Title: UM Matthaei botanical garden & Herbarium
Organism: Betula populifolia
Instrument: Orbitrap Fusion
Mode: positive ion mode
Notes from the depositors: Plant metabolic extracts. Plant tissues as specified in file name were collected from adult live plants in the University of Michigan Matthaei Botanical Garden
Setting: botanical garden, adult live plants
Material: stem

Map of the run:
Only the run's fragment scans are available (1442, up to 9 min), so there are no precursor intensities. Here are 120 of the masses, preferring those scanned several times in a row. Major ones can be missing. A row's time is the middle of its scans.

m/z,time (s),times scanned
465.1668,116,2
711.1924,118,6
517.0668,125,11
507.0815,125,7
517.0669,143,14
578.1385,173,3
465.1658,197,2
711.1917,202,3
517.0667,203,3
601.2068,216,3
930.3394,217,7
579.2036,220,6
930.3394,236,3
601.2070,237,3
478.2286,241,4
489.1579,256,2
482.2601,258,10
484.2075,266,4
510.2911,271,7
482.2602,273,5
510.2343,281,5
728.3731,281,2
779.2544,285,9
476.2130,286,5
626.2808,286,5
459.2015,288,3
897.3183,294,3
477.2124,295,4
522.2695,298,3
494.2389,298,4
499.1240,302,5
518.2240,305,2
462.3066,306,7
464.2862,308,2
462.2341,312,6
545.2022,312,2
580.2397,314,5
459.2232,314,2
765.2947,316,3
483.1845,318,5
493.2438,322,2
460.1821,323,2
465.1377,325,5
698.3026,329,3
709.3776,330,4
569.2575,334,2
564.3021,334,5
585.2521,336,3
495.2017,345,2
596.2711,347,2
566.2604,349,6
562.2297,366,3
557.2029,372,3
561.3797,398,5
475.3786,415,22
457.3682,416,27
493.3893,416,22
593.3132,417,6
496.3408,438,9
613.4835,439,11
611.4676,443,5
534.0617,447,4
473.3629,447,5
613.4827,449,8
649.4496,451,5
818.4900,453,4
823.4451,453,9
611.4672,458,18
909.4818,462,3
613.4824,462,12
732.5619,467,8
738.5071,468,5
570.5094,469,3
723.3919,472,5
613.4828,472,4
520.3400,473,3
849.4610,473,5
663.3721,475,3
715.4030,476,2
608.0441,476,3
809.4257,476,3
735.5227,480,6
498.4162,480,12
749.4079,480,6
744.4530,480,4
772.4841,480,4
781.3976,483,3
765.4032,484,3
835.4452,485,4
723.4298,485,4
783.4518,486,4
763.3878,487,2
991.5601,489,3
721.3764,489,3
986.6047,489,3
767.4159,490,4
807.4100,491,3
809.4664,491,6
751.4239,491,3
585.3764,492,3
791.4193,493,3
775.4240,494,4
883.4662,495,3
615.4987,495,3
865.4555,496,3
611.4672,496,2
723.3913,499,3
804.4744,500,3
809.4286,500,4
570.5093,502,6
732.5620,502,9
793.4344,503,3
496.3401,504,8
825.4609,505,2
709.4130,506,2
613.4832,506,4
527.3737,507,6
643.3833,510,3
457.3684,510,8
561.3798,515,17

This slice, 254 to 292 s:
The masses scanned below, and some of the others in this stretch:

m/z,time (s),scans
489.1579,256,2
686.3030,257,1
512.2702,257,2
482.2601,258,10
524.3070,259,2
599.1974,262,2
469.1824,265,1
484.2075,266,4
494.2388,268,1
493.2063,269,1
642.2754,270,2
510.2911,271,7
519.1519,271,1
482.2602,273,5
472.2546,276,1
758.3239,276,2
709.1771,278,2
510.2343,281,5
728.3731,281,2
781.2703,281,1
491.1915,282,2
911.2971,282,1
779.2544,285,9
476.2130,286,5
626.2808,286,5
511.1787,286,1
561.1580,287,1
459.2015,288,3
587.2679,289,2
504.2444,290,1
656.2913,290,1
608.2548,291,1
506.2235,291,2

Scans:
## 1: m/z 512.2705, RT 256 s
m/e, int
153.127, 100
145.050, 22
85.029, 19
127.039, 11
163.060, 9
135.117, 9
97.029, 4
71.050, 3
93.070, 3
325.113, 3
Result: Likely formula C22H38O12 ([M+NH4]+, ion C22H42NO12+).
Peak assignments: m/z 85.029 C4H5O2+ | m/z 127.039 C6H7O3+ | m/z 135.117 C10H15+ | m/z 145.050 C6H9O4+ | m/z 153.127 C10H17O+ | m/z 163.060 C6H11O5+

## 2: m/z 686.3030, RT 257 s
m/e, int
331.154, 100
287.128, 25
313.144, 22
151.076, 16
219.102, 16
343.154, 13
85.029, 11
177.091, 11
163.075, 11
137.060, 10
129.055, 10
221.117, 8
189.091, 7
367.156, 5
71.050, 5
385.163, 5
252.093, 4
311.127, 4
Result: Likely formula C32H44O15 ([M+NH4]+, ion C32H48NO15+). Likely class: 2-arylbenzofuran flavonoids.
Peak assignments: m/z 71.050 C4H7O+ | m/z 85.029 C4H5O2+ | m/z 129.055 C6H9O3+ | m/z 137.060 C8H9O2+ | m/z 151.076 C9H11O2+ | m/z 163.075 C10H11O2+ | m/z 177.091 C11H13O2+ | m/z 189.091 C12H13O2+ | m/z 219.102 C13H15O3+ | m/z 221.117 C13H17O3+ | m/z 287.128 C17H19O4+ | m/z 311.127 C19H19O4+ | m/z 313.144 C19H21O4+ | m/z 331.154 C19H23O5+ | m/z 343.154 C20H23O5+ | m/z 367.156 C22H23O5+
Possible structures for C32H44O15 [M+NH4]+ (probability): 0.11 COc1cc(C2Oc3c(OC)cc(CCCO)cc3C2COC2OC(COC3OC(C)C(O)C(O)C3O)C(O)C(O)C2O)ccc1O | 0.05 COc1cc(C2Oc3c(OC)cc(CCCOC4OC(CO)C(O)C(O)C4O)cc3C2COC2OC(C)C(O)C(O)C2O)ccc1O | 0.05 COc1cc(C2Oc3c(OC)cc(CCCO)cc3C2COC2OC(CO)C(O)C(O)C2O)ccc1OC1OC(C)C(O)C(O)C1O (in silico) | 0.79 none of these

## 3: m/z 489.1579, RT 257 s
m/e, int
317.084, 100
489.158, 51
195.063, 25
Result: Likely formula C19H30O13 ([M+Na]+, ion C19H30NaO13+).
Peak assignments: m/z 195.063 C8H12NaO4+ | m/z 317.084 C11H18NaO9+ loss of C8H12O4 | m/z 489.158 C19H30NaO13+ (precursor)

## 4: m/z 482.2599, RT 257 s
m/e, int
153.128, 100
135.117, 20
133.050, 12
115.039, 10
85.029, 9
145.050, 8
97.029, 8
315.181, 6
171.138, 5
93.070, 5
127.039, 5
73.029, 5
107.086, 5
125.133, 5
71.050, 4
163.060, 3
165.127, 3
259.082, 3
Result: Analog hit: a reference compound | CC(O)C=CC1C(C)CC(OC2OC(COC3OCC(O)(CO)C3O)C(O)C(O)C2O)CC1(C)C | [M+NH4]+ | delta -42.0470 | -C3H6. So [M+NH4]+ of C21H36O11. The formula is firmer than the structure.
Peak assignments: m/z 85.029 C4H5O2+ | m/z 93.070 C7H9+ | m/z 97.029 C5H5O2+ | m/z 107.086 C8H11+ | m/z 115.039 C5H7O3+ | m/z 127.039 C6H7O3+ | m/z 133.050 C5H9O4+ | m/z 135.117 C10H15+ | m/z 145.050 C6H9O4+ | m/z 153.128 C10H17O+ | m/z 163.060 C6H11O5+ | m/z 171.138 C10H19O2+ | m/z 259.082 C11H15O7+ | m/z 315.181 C16H27O6+ loss of C5H13NO5

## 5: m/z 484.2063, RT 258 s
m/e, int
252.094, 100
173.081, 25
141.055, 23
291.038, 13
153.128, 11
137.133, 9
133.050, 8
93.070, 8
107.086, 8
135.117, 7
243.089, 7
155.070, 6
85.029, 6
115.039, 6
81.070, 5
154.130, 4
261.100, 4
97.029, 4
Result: Low-mass fragments fit 155.070 C8H11O3+, 153.128 C10H17O+, 137.133 C10H17+, 135.117 C10H15+, 115.039 C5H7O3+, 107.086 C8H11+, 93.070 C7H9+, 85.029 C4H5O2+.

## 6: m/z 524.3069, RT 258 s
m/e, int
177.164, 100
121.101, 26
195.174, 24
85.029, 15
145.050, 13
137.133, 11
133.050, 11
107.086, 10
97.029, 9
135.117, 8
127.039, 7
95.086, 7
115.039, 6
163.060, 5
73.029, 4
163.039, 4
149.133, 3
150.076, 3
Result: Likely formula C24H42O11 ([M+NH4]+, ion C24H46NO11+). Likely class: Prenol lipids.
Peak assignments: m/z 73.029 C3H5O2+ | m/z 85.029 C4H5O2+ | m/z 95.086 C7H11+ | m/z 97.029 C5H5O2+ | m/z 107.086 C8H11+ | m/z 115.039 C5H7O3+ | m/z 121.101 C9H13+ | m/z 127.039 C6H7O3+ | m/z 133.050 C5H9O4+ | m/z 135.117 C10H15+ | m/z 137.133 C10H17+ | m/z 145.050 C6H9O4+ | m/z 163.060 C6H11O5+ | m/z 177.164 C13H21+ | m/z 195.174 C13H23O+

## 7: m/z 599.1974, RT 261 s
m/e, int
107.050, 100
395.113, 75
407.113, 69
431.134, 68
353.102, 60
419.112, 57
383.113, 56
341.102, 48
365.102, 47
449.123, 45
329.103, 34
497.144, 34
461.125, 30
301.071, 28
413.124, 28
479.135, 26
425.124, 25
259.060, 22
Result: Tentatively Phloretin + C-Hex, C-Hex, O=C(CCc1ccc(O)cc1)c1c(O)c(C2OC(CO)C(O)C(O)C2O)c(O)c(C2OC(CO)C(O)C(O)C2O)c1O (C27H34O15, [M+H]+). Likely class: Linear 1,3-diarylpropanoids.
Peak assignments: m/z 107.050 C7H7O+ | m/z 259.060 C14H11O5+ | m/z 301.071 C16H13O6+ | m/z 329.103 C18H17O6+ | m/z 341.102 C19H17O6+ | m/z 419.112 C24H19O7+ | m/z 431.134 C22H23O9+ loss of C5H12O6 | m/z 449.123 C25H21O8+ | m/z 479.135 C26H23O9+ | m/z 497.144 C26H25O10+
Possible structures for C27H34O15 [M+H]+ (probability): 0.52 Phloretin + C-Hex, C-Hex, O=C(CCc1ccc(O)cc1)c1c(O)c(C2OC(CO)C(O)C(O)C2O)c(O)c(C2OC(CO)C(O)C(O)C2O)c1O | 0.03 O=C(CCc1cc(C2OC(CO)C(O)C(O)C2O)c(O)c(C2OC(CO)C(O)C(O)C2O)c1)c1c(O)cc(O)cc1O | 0.45 none of these

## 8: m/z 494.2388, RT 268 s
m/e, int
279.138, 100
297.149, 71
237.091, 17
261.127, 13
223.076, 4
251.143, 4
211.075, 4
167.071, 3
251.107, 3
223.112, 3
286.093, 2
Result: Composition C25H36NO9+; not identified further.
Peak assignments: m/z 223.076 C15H11O2+ | m/z 237.091 C16H13O2+ | m/z 261.127 C19H17O+ | m/z 297.149 C19H21O3+ loss of C6H15NO6

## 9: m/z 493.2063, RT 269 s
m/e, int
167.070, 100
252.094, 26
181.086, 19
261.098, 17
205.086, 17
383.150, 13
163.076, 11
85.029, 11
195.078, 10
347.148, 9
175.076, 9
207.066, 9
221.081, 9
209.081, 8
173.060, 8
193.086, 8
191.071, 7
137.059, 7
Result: Best ion formula, uncertain: C25H33O10+.
Peak assignments: m/z 85.029 C4H5O2+ | m/z 137.059 C8H9O2+ | m/z 163.076 C10H11O2+ | m/z 167.070 C9H11O3+ | m/z 173.060 C11H9O2+ | m/z 175.076 C11H11O2+ | m/z 181.086 C10H13O3+ | m/z 191.071 C11H11O3+ | m/z 193.086 C11H13O3+ | m/z 205.086 C12H13O3+ | m/z 207.066 C11H11O4+ | m/z 209.081 C11H13O4+ | m/z 221.081 C12H13O4+ | m/z 252.094 C20H12+• | m/z 261.098 C11H17O7+ | m/z 347.148 C19H23O6+ loss of C6H10O4 | m/z 383.150 C22H23O6+

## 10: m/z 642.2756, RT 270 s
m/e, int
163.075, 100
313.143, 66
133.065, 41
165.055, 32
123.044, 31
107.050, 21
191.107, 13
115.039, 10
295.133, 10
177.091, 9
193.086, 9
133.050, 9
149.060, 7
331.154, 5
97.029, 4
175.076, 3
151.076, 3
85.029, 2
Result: Likely formula C30H40O14 ([M+NH4]+, ion C30H44NO14+). Likely class: Diarylheptanoids.
Peak assignments: m/z 107.050 C7H7O+ | m/z 115.039 C5H7O3+ | m/z 123.044 C7H7O2+ | m/z 133.050 C5H9O4+ | m/z 133.065 C9H9O+ | m/z 149.060 C9H9O2+ | m/z 163.075 C10H11O2+ | m/z 165.055 C9H9O3+ | m/z 177.091 C11H13O2+ | m/z 191.107 C12H15O2+ | m/z 193.086 C11H13O3+ | m/z 295.133 C19H19O3+ | m/z 313.143 C19H21O4+ | m/z 331.154 C19H23O5+

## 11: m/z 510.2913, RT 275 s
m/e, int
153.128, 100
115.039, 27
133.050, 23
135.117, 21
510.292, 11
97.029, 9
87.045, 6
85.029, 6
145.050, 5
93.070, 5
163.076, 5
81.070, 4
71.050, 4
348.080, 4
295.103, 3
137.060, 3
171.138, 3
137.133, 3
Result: Best ion formula, uncertain: C23H44NO11+.
Peak assignments: m/z 81.070 C6H9+ | m/z 85.029 C4H5O2+ | m/z 87.045 C4H7O2+ | m/z 93.070 C7H9+ | m/z 97.029 C5H5O2+ | m/z 115.039 C5H7O3+ | m/z 133.050 C5H9O4+ | m/z 135.117 C10H15+ | m/z 145.050 C6H9O4+ | m/z 153.128 C10H17O+ | m/z 163.076 C10H11O2+ | m/z 510.292 C23H44NO11+ (precursor)

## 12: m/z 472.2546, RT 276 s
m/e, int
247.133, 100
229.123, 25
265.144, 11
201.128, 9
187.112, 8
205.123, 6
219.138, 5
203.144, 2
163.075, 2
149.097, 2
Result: Likely formula C23H34O9 ([M+NH4]+, ion C23H38NO9+). Likely class: Prenol lipids.
Peak assignments: m/z 187.112 C13H15O+ | m/z 201.128 C14H17O+ | m/z 205.123 C13H17O2+ | m/z 219.138 C14H19O2+ | m/z 229.123 C15H17O2+ | m/z 247.133 C15H19O3+ | m/z 265.144 C15H21O4+

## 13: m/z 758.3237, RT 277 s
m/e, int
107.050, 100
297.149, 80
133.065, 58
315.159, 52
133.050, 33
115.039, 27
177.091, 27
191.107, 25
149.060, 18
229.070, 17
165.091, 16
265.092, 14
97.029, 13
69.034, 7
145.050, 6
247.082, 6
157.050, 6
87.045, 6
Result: Tentatively O=C(CCc1ccc(O)cc1)CC(CCc1ccc(O)cc1)OC1OC(COC2OCC(O)(CO)C2O)C(O)C(O)C1OC1OCC(O)(CO)C1O or a related isomer (C35H48O17, [M+NH4]+). Likely class: Diarylheptanoids.
Peak assignments: m/z 69.034 C4H5O+ | m/z 87.045 C4H7O2+ | m/z 97.029 C5H5O2+ | m/z 107.050 C7H7O+ | m/z 115.039 C5H7O3+ | m/z 133.050 C5H9O4+ | m/z 133.065 C9H9O+ | m/z 145.050 C6H9O4+ | m/z 149.060 C9H9O2+ | m/z 157.050 C7H9O4+ | m/z 165.091 C10H13O2+ | m/z 177.091 C11H13O2+ | m/z 191.107 C12H15O2+ | m/z 229.070 C10H13O6+ | m/z 247.082 C10H15O7+ | m/z 265.092 C10H17O8+ | m/z 297.149 C19H21O3+ | m/z 315.159 C19H23O4+
Possible structures for C35H48O17 [M+NH4]+ (probability): 0.10 O=C(CCc1ccc(O)cc1)CC(CCc1ccc(O)cc1)OC1OC(COC2OCC(O)(CO)C2O)C(O)C(O)C1OC1OCC(O)(CO)C1O | 0.90 none of these

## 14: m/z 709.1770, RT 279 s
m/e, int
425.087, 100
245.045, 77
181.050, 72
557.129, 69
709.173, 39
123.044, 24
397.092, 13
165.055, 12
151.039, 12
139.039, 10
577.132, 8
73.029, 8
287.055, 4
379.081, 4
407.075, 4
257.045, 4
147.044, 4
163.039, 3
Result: Likely formula C35H32O16 ([M+H]+, ion C35H33O16+). Likely class: Flavonoids.
Peak assignments: m/z 73.029 C3H5O2+ | m/z 123.044 C7H7O2+ | m/z 139.039 C7H7O3+ | m/z 151.039 C8H7O3+ | m/z 165.055 C9H9O3+ | m/z 181.050 C9H9O4+ | m/z 245.045 C13H9O5+ | m/z 257.045 C14H9O5+ | m/z 287.055 C15H11O6+ | m/z 379.081 C21H15O7+ | m/z 397.092 C21H17O8+ | m/z 407.075 C22H15O8+ | m/z 425.087 C22H17O9+ | m/z 557.129 C27H25O13+ loss of C8H8O3 | m/z 577.132 C30H25O12+ loss of C5H8O4 | m/z 709.173 C35H33O16+ (precursor)

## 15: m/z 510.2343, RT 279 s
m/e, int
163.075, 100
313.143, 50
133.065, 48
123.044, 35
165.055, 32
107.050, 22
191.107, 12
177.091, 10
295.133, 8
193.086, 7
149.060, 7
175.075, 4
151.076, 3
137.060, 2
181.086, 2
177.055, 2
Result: Level 3: related to the [M+NH4]+ ion of Hirsutanonol5-O-glucoside, O=C(CCc1ccc(O)c(O)c1)CC(CCc1ccc(O)c(O)c1)OC1OC(CO)C(O)C(O)C1O, with -O (-15.9949 Da). That gives C25H32O10 ([M+NH4]+). The formula is firmer than the structure.
Peak assignments: m/z 107.050 C7H7O+ | m/z 123.044 C7H7O2+ | m/z 133.065 C9H9O+ | m/z 137.060 C8H9O2+ | m/z 149.060 C9H9O2+ | m/z 151.076 C9H11O2+ | m/z 163.075 C10H11O2+ | m/z 165.055 C9H9O3+ | m/z 175.075 C11H11O2+ | m/z 177.091 C11H13O2+ | m/z 181.086 C10H13O3+ | m/z 191.107 C12H15O2+ | m/z 193.086 C11H13O3+ | m/z 313.143 C19H21O4+ loss of C6H15NO6

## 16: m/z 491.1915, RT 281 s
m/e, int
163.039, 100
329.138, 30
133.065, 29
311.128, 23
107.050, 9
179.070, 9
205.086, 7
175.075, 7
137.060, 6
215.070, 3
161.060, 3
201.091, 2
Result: Likely formula C25H30O10 ([M+H]+, ion C25H31O10+).
Peak assignments: m/z 107.050 C7H7O+ | m/z 133.065 C9H9O+ | m/z 137.060 C8H9O2+ | m/z 163.039 C9H7O3+ | m/z 175.075 C11H11O2+ | m/z 179.070 C10H11O3+ | m/z 205.086 C12H13O3+ | m/z 311.128 C19H19O4+ loss of C6H12O6 | m/z 329.138 C19H21O5+ loss of C6H10O5

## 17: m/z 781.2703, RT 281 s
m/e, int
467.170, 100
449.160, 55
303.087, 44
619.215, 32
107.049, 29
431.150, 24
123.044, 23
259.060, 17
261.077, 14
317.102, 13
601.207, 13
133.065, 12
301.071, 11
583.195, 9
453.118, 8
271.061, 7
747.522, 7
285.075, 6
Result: Neutral losses: C6H10O5 to 619.215, C6H12O6 to 601.207. Low-mass fragments fit 123.044 C7H7O2+, 107.049 C7H7O+.

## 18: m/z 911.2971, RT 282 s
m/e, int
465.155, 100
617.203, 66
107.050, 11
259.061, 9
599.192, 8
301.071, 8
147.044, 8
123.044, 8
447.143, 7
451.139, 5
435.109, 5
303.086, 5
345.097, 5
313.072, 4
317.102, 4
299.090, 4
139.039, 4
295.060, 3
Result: Low-mass fragments fit 123.044 C7H7O2+, 107.050 C7H7O+.

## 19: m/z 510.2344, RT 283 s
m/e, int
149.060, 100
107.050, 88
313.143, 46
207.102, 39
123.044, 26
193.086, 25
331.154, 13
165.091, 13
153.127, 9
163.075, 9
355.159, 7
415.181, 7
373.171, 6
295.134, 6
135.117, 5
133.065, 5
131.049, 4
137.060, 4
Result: Tentatively O=C(CCc1ccc(O)cc1)CC(CCc1ccc(O)c(O)c1)OC1OC(CO)C(O)C(O)C1O or a related isomer (C25H32O10, [M+NH4]+). Likely class: Diarylheptanoids.
Peak assignments: m/z 107.050 C7H7O+ | m/z 123.044 C7H7O2+ | m/z 131.049 C9H7O+ | m/z 133.065 C9H9O+ | m/z 135.117 C10H15+ | m/z 137.060 C8H9O2+ | m/z 149.060 C9H9O2+ | m/z 153.127 C10H17O+ | m/z 163.075 C10H11O2+ | m/z 165.091 C10H13O2+ | m/z 193.086 C11H13O3+ | m/z 207.102 C12H15O3+ | m/z 313.143 C19H21O4+ loss of C6H15NO6 | m/z 331.154 C19H23O5+ loss of C6H13NO5 | m/z 355.159 C14H27O10+ loss of C11H9N
Possible structures for C25H32O10 [M+NH4]+ (probability): 0.35 O=C(CCc1ccc(O)cc1)CC(CCc1ccc(O)c(O)c1)OC1OC(CO)C(O)C(O)C1O | 0.65 none of these

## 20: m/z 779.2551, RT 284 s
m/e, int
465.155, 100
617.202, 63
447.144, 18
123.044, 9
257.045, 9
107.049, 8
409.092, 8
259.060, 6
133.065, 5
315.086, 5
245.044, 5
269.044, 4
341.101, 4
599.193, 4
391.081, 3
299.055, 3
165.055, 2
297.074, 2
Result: Best ion formula, uncertain: C40H43O16+.
Peak assignments: m/z 107.049 C7H7O+ | m/z 123.044 C7H7O2+ | m/z 133.065 C9H9O+ | m/z 245.044 C13H9O5+ | m/z 257.045 C14H9O5+ | m/z 259.060 C14H11O5+ | m/z 269.044 C15H9O5+ | m/z 315.086 C17H15O6+ | m/z 341.101 C19H17O6+ | m/z 409.092 C22H17O8+ | m/z 447.144 C26H23O7+ | m/z 465.155 C26H25O8+ | m/z 617.202 C34H33O11+ loss of C6H10O5

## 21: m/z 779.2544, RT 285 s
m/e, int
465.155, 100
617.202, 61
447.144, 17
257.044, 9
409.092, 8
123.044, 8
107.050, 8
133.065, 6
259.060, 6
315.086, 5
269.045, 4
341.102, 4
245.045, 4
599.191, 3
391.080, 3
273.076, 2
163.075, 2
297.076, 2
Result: Best ion formula, uncertain: C40H43O16+.
Peak assignments: m/z 107.050 C7H7O+ | m/z 123.044 C7H7O2+ | m/z 133.065 C9H9O+ | m/z 245.045 C13H9O5+ | m/z 257.044 C14H9O5+ | m/z 259.060 C14H11O5+ | m/z 269.045 C15H9O5+ | m/z 315.086 C17H15O6+ | m/z 341.102 C19H17O6+ | m/z 409.092 C22H17O8+ | m/z 447.144 C26H23O7+ | m/z 465.155 C26H25O8+ | m/z 617.202 C34H33O11+ loss of C6H10O5

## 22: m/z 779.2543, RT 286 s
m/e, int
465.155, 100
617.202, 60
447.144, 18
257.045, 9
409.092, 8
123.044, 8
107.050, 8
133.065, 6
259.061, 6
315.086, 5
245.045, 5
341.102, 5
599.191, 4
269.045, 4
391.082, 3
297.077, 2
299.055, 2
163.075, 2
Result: Best ion formula, uncertain: C40H43O16+.
Peak assignments: m/z 107.050 C7H7O+ | m/z 123.044 C7H7O2+ | m/z 133.065 C9H9O+ | m/z 245.045 C13H9O5+ | m/z 257.045 C14H9O5+ | m/z 259.061 C14H11O5+ | m/z 315.086 C17H15O6+ | m/z 341.102 C19H17O6+ | m/z 409.092 C22H17O8+ | m/z 447.144 C26H23O7+ | m/z 465.155 C26H25O8+ | m/z 617.202 C34H33O11+ loss of C6H10O5

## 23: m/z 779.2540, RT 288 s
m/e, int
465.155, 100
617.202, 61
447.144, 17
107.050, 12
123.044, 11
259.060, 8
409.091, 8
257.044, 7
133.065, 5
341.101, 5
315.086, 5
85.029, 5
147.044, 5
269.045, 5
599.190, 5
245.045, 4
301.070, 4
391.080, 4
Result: Best ion formula, uncertain: C40H43O16+.
Peak assignments: m/z 85.029 C4H5O2+ | m/z 107.050 C7H7O+ | m/z 123.044 C7H7O2+ | m/z 133.065 C9H9O+ | m/z 147.044 C9H7O2+ | m/z 245.045 C13H9O5+ | m/z 257.044 C14H9O5+ | m/z 259.060 C14H11O5+ | m/z 269.045 C15H9O5+ | m/z 315.086 C17H15O6+ | m/z 341.101 C19H17O6+ | m/z 409.091 C22H17O8+ | m/z 447.144 C26H23O7+ | m/z 465.155 C26H25O8+ | m/z 599.190 C34H31O10+ loss of C6H12O6 | m/z 617.202 C34H33O11+ loss of C6H10O5

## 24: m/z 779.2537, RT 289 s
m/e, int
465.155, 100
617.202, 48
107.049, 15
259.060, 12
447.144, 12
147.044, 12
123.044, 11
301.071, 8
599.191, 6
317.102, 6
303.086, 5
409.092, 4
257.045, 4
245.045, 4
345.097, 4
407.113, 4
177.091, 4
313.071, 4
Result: Best ion formula, uncertain: C40H43O16+.
Peak assignments: m/z 107.049 C7H7O+ | m/z 123.044 C7H7O2+ | m/z 147.044 C9H7O2+ | m/z 245.045 C13H9O5+ | m/z 257.045 C14H9O5+ | m/z 259.060 C14H11O5+ | m/z 301.071 C16H13O6+ | m/z 303.086 C16H15O6+ | m/z 317.102 C17H17O6+ | m/z 345.097 C18H17O7+ | m/z 409.092 C22H17O8+ | m/z 447.144 C26H23O7+ | m/z 465.155 C26H25O8+ | m/z 599.191 C34H31O10+ loss of C6H12O6 | m/z 617.202 C34H33O11+ loss of C6H10O5

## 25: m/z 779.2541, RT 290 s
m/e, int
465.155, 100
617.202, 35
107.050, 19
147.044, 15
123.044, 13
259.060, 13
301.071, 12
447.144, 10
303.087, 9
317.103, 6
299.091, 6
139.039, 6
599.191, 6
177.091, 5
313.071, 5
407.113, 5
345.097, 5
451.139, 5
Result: Best ion formula, uncertain: C40H43O16+.
Peak assignments: m/z 107.050 C7H7O+ | m/z 123.044 C7H7O2+ | m/z 139.039 C7H7O3+ | m/z 147.044 C9H7O2+ | m/z 177.091 C11H13O2+ | m/z 259.060 C14H11O5+ | m/z 299.091 C17H15O5+ | m/z 301.071 C16H13O6+ | m/z 303.087 C16H15O6+ | m/z 313.071 C17H13O6+ | m/z 317.103 C17H17O6+ | m/z 345.097 C18H17O7+ | m/z 407.113 C23H19O7+ | m/z 447.144 C26H23O7+ | m/z 451.139 C25H23O8+ | m/z 465.155 C26H25O8+ | m/z 599.191 C34H31O10+ loss of C6H12O6 | m/z 617.202 C34H33O11+ loss of C6H10O5

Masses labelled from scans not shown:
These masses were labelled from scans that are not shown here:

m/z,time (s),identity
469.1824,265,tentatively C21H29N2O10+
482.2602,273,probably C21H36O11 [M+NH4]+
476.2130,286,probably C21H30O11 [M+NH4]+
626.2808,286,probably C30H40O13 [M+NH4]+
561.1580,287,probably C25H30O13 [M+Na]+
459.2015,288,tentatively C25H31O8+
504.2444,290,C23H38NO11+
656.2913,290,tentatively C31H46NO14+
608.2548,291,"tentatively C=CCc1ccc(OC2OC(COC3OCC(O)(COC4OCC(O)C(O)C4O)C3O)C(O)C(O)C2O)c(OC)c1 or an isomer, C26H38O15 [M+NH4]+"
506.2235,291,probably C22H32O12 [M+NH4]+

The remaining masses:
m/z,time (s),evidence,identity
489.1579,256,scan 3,probably C19H30O13 [M+Na]+
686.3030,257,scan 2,probably C32H44O15 [M+NH4]+
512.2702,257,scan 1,probably C22H38O12 [M+NH4]+
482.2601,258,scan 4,probably C21H36O11 [M+NH4]+
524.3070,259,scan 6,probably C24H42O11 [M+NH4]+
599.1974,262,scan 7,"tentatively Phloretin + C-Hex, C-Hex, C27H34O15 [M+H]+"
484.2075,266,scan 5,no label
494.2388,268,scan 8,C25H36NO9+
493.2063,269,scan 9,tentatively C25H33O10+
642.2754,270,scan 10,probably C30H40O14 [M+NH4]+
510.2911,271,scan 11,tentatively C23H44NO11+
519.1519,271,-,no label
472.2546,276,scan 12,probably C23H34O9 [M+NH4]+
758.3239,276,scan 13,"tentatively O=C(CCc1ccc(O)cc1)CC(CCc1ccc(O)cc1)OC1OC(COC2OCC(O)(CO)C2O)C(O)C(O)C1OC1OCC(O)(CO)C1O or an isomer, C35H48O17 [M+NH4]+"
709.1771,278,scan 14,probably C35H32O16 [M+H]+
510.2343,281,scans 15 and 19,"tentatively O=C(CCc1ccc(O)cc1)CC(CCc1ccc(O)c(O)c1)OC1OC(CO)C(O)C(O)C1O or an isomer, C25H32O10 [M+NH4]+"
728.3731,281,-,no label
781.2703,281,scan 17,no label
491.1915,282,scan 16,probably C25H30O10 [M+H]+
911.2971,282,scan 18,no label
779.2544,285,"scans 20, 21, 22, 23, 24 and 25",tentatively C40H43O16+
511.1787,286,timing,probably [M+Na]+ of the molecule that gives 506.2235 (C22H32O12)
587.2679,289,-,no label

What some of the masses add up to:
- At 291 s, 2 masses probably come from one molecule, C22H32O12: 506.2235 [M+NH4]+ and 511.1787 [M+Na]+.